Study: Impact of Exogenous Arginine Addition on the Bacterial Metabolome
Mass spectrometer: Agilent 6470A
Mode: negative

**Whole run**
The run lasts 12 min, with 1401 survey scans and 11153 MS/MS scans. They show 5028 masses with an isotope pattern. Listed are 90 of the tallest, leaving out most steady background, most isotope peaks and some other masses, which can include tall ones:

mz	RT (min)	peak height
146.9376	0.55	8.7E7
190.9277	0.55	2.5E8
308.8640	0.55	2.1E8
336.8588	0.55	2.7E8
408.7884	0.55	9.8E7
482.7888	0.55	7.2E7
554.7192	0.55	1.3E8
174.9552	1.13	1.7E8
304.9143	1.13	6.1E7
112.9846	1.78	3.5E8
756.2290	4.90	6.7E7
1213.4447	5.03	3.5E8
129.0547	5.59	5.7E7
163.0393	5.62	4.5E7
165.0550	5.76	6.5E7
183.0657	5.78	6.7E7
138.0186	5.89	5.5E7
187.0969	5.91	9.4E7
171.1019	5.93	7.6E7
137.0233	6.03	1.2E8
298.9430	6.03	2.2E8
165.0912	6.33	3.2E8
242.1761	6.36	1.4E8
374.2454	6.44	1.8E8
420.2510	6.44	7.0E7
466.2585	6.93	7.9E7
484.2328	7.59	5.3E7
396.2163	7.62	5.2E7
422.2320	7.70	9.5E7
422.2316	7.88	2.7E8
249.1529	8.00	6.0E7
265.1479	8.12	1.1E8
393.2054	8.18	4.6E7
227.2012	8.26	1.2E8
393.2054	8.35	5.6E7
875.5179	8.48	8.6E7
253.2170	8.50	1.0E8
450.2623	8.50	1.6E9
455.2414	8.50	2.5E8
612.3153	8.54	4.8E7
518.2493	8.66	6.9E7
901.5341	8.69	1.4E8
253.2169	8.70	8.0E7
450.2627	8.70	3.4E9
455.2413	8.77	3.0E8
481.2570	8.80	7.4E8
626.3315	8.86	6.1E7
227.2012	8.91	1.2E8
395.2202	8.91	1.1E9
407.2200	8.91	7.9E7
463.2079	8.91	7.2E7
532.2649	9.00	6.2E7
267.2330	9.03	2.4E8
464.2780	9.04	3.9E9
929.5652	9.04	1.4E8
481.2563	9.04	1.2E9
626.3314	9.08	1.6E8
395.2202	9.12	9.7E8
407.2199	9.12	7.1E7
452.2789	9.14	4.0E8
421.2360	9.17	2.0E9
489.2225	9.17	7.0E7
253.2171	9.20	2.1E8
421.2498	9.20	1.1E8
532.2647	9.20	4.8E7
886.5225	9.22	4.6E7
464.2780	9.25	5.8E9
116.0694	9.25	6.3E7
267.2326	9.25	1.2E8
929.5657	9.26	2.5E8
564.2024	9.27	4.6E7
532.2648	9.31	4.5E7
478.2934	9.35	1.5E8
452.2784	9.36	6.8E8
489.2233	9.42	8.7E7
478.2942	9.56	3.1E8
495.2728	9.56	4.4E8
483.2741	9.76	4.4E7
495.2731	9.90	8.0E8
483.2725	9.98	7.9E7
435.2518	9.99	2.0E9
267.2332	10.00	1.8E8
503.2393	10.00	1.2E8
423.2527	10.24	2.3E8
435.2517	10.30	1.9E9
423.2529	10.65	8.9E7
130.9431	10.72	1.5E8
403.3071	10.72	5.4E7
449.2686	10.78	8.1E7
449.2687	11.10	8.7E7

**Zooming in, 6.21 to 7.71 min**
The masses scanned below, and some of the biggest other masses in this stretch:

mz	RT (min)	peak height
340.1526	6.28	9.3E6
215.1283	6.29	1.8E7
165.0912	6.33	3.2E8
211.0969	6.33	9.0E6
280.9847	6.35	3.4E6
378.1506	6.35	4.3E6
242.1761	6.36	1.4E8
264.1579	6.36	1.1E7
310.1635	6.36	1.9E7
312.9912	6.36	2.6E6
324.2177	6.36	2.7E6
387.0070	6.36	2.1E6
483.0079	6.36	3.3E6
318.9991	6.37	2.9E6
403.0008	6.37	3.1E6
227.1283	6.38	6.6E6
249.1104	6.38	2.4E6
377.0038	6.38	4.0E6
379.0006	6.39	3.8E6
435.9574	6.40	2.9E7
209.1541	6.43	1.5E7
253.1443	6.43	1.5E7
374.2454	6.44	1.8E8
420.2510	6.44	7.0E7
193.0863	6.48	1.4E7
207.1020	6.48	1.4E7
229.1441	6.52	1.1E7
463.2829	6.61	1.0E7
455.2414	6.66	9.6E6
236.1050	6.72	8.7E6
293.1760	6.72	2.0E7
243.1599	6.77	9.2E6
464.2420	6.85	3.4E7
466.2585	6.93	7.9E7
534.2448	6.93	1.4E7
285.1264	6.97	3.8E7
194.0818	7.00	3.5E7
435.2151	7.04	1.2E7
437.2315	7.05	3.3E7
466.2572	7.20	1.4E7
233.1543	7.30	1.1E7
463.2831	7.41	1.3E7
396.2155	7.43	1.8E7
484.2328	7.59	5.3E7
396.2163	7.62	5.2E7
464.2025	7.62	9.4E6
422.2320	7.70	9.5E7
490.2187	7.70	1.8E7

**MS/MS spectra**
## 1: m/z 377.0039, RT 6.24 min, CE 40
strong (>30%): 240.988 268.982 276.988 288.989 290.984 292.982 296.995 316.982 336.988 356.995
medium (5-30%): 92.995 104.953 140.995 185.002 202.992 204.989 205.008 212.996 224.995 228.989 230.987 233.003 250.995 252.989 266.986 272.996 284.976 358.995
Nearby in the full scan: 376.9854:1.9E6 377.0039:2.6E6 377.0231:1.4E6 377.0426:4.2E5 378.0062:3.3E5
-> Likely metal adduct ion. Estimated probability 0.53. The spectrum may be mixed.

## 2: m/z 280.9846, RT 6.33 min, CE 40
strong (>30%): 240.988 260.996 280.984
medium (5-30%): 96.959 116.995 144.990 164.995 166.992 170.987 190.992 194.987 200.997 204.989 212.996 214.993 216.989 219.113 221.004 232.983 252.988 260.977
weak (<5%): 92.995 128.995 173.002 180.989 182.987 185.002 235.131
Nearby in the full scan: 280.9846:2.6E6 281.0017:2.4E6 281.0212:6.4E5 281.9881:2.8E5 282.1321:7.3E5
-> Not annotated. The spectrum may be mixed.

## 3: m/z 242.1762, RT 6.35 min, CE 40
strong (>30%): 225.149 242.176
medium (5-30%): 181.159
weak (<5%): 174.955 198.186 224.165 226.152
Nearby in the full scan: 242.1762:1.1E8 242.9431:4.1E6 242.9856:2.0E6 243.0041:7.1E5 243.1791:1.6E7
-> The ion is C13H24NO3-. Estimated probability 1.00.
Fragment ions:
  242.176: precursor
  225.149: C13H21O3- (NH3 lost)
  224.165: C13H22NO2- (H2O lost)
  181.159: C12H21O- (CH3NO2 lost)

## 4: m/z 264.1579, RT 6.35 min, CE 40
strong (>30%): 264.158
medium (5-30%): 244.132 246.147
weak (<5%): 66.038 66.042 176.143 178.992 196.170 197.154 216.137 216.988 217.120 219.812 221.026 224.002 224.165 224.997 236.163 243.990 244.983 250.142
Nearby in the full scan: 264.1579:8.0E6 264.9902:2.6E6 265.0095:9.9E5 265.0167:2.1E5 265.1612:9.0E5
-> The ion is C13H23NNaO3-. This ion alone may not settle the call.

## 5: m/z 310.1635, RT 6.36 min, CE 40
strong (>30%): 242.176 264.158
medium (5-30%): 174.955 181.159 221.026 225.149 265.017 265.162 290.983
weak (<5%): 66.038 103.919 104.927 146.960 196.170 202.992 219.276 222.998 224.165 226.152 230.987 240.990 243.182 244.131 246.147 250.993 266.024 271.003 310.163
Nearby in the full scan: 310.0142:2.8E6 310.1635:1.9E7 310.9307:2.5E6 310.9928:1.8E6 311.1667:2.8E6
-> The ion is C14H25NNaO5-. Estimated probability 0.98. Class: Fatty Acyls. This ion alone may not settle the call.
Fragment ions:
  310.163: precursor
  264.158: C13H23NNaO3- (CH2O2 lost)
  242.176: C13H24NO3- (CHNaO2 lost)
  225.149: C13H21O3- (CH4NNaO2 lost)
  181.159: C12H21O- (C2H4NNaO4 lost)

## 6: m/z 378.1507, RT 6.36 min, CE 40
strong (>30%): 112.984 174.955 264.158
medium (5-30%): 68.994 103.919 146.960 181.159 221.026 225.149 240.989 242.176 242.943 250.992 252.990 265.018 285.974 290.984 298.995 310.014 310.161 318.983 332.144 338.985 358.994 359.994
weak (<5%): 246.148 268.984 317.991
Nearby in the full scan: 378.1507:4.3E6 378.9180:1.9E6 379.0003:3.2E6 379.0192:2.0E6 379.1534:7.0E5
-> Best ion formula, uncertain: C17H25NNaO7-. This ion alone may not settle the call. Estimated probability 0.63.
Fragment ions:
  332.144: C16H23NNaO5- (CH2O2 lost)
  242.176: C13H24NO3- (C4HNaO4 lost)
  225.149: C13H21O3- (C4H4NNaO4 lost)
  181.159: C12H21O- (C5H4NNaO6 lost)
  112.984: C2H2NaO4-
  68.994: CH2NaO2-

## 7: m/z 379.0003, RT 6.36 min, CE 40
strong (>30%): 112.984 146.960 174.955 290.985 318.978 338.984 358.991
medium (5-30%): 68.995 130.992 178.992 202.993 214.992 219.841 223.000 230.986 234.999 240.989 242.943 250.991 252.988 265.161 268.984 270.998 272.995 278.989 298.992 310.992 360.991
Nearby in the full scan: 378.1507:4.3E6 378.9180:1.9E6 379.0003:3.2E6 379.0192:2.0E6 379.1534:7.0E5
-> Formula candidates: C16H6F3N2O4S- 0.58. Mass differences fit C2H4O2 to 318.978. The spectrum may be mixed.

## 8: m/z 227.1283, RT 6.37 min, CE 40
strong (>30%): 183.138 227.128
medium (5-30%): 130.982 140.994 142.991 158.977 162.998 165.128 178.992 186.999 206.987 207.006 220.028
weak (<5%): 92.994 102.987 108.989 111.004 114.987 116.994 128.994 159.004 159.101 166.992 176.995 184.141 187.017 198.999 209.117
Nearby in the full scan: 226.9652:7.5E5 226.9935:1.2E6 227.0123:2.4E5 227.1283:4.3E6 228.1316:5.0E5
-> C12H19O4-; most likely C12H20O4 as [M-H]-. No structure assigned. Estimated probability 0.98.
Fragment ions:
  227.128: precursor
  183.138: C11H19O2- (CO2 lost)
  165.128: C11H17O- (CH2O3 lost)

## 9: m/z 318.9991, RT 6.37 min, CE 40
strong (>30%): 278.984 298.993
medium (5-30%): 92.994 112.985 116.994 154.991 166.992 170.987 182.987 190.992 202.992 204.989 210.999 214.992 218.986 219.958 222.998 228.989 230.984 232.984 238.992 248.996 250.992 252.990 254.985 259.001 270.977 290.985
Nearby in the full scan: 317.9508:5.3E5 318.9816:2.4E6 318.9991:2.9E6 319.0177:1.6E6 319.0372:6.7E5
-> Mass differences fit HF to 298.993. The spectrum may be mixed.

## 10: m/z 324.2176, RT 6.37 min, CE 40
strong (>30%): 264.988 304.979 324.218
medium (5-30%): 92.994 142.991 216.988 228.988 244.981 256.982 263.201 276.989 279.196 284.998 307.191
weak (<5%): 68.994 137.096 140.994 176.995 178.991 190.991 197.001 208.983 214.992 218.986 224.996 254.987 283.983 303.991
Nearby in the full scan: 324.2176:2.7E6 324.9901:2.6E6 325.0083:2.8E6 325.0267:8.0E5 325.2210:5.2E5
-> Mass differences fit NH3 to 307.191, CH3NO to 279.196.

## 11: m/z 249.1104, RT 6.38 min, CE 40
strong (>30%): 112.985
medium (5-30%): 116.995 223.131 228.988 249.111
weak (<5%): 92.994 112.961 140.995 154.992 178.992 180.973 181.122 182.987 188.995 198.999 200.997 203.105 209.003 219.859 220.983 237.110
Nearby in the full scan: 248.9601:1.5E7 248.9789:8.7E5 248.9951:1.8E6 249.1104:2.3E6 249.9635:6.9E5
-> Appears at about the same time as scan 8, and together they fit one molecule, C12H20O4, as [M-H]- there and [M+Na-2H]- here. The ion is then C12H18NaO4-.
Fragment ions:
  249.111: precursor
  112.985: C2H2NaO4- (C10H16 lost)

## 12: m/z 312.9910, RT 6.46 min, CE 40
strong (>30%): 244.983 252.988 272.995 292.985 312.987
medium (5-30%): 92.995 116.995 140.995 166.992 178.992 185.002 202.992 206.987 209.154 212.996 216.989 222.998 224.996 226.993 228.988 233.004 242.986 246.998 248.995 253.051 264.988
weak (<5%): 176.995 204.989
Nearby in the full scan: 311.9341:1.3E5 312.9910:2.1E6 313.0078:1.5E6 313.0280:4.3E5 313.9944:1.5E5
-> Mass differences fit HF to 292.985, CH4S to 264.988.

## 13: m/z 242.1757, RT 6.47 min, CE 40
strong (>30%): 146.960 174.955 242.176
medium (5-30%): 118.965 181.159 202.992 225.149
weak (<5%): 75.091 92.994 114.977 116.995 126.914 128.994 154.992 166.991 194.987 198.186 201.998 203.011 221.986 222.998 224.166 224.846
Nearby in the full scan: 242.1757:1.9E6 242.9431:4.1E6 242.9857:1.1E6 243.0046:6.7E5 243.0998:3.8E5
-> C13H24NO3-; most likely C13H25NO3 as [M-H]-. No structure assigned.

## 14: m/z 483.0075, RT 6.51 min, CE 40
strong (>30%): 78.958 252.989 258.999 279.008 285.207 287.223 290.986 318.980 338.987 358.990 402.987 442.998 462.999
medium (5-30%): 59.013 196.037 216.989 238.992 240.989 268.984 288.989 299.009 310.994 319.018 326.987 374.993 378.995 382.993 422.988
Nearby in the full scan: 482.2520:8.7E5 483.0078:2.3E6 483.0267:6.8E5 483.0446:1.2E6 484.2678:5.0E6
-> Mass differences fit HF to 462.999. The spectrum may be mixed.

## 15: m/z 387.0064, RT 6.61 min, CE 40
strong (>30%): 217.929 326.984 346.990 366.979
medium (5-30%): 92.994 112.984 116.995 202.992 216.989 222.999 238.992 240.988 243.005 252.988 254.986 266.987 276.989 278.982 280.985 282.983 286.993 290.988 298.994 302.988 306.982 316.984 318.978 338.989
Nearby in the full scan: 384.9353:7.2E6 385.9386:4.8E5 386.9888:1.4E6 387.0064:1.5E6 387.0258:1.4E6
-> Formula candidates: C11H16ClN2O7S2- 0.09. Mass differences fit C2H4O2 to 326.984. The spectrum may be mixed.

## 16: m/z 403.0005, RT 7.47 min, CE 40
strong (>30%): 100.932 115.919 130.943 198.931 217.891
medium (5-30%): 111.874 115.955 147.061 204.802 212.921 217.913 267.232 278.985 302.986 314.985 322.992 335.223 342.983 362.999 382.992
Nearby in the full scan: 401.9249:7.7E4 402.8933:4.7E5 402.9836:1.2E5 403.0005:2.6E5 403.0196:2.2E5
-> Likely inorganic or metal-containing ion. Estimated probability 0.80. The spectrum may be mixed.

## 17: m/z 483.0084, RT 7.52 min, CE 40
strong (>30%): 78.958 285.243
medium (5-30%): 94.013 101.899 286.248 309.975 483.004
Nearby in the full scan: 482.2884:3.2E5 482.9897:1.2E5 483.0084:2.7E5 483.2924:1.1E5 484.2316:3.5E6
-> Likely inorganic or metal-containing ion. Estimated probability 0.80. The spectrum may be mixed.

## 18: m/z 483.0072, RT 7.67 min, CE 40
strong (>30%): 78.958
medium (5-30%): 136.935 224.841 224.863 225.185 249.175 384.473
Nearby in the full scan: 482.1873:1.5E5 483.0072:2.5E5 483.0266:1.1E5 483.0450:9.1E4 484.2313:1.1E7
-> Likely inorganic or metal-containing ion. Estimated probability 0.65. The spectrum may be mixed.

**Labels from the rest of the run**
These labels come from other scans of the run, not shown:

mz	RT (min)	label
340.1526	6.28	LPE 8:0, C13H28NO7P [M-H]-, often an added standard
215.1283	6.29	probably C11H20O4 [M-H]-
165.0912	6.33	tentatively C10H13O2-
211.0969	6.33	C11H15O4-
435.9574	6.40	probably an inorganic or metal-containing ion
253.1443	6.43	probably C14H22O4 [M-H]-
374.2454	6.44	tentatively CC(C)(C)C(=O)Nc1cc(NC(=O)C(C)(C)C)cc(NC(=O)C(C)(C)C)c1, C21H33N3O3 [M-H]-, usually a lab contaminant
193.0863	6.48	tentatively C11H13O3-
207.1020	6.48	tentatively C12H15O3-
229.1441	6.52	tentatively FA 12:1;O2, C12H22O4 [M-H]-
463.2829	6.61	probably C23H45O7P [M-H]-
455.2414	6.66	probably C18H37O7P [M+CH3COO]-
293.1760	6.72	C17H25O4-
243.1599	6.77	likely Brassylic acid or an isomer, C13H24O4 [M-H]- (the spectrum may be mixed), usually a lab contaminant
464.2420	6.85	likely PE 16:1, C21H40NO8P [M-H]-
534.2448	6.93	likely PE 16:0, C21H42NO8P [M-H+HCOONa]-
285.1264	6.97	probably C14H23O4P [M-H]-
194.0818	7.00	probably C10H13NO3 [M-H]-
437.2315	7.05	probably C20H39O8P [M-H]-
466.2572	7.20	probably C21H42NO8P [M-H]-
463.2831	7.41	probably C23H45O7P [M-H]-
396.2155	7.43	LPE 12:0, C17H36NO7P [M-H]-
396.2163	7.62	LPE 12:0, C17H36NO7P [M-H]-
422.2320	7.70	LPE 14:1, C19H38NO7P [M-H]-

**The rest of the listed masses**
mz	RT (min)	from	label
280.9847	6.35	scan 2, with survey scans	probably an isotope peak of 278.9873
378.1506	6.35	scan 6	tentatively C17H25NNaO7-
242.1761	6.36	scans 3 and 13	probably C13H25NO3 [M-H]-
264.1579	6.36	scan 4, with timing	probably [M+Na-2H]- of the molecule that gives 242.1761 (C13H25NO3)
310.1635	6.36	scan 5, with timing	probably [M-H+HCOONa]- of the molecule that gives 242.1761 (C13H25NO3)
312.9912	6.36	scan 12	not assigned
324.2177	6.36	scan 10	not assigned
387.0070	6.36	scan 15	not assigned
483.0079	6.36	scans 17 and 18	probably an inorganic or metal-containing ion
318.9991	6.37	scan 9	not assigned
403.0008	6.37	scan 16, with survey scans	probably an isotope peak of 401.0044
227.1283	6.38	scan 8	probably C12H20O4 [M-H]-
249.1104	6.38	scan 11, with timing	probably [M+Na-2H]- of the molecule that gives 227.1283 (C12H20O4)
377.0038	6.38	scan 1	probably a metal adduct ion
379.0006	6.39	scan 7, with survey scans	probably an isotope peak of 377.0038
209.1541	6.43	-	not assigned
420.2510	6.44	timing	probably [M+HCOO]- of the molecule that gives 374.2454 (C21H33N3O3), usually a lab contaminant
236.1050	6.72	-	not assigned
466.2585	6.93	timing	probably [M-H]- of the molecule that gives 534.2448 (likely PE 16:0)
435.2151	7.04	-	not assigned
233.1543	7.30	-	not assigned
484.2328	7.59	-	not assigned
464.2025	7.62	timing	probably [M-H+HCOONa]- of the molecule that gives 396.2163 (LPE 12:0)
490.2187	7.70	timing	probably [M-H+HCOONa]- of the molecule that gives 422.2320 (LPE 14:1)

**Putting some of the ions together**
- At 6.36 min, 3 masses probably come from one molecule, C13H25NO3: 242.1761 [M-H]-, 264.1579 [M+Na-2H]- and 310.1635 [M-H+HCOONa]-.
- At 6.38 min, 2 masses probably come from one molecule, C12H20O4: 227.1283 [M-H]- and 249.1104 [M+Na-2H]-.
- At 6.44 min, 2 masses probably come from one molecule, tentatively CC(C)(C)C(=O)Nc1cc(NC(=O)C(C)(C)C)cc(NC(=O)C(C)(C)C)c1 (C21H33N3O3), usually a lab contaminant: 374.2454 [M-H]- and 420.2510 [M+HCOO]-.
- At 6.93 min, 2 masses probably come from one molecule, likely PE 16:0 (C21H42NO8P): 534.2448 [M-H+HCOONa]- and 466.2585 [M-H]-.
- At 7.62 min, 2 masses probably come from one molecule, LPE 12:0 (C17H36NO7P): 396.2163 [M-H]- and 464.2025 [M-H+HCOONa]-.
- At 7.70 min, 2 masses probably come from one molecule, LPE 14:1 (C19H38NO7P): 422.2320 [M-H]- and 490.2187 [M-H+HCOONa]-.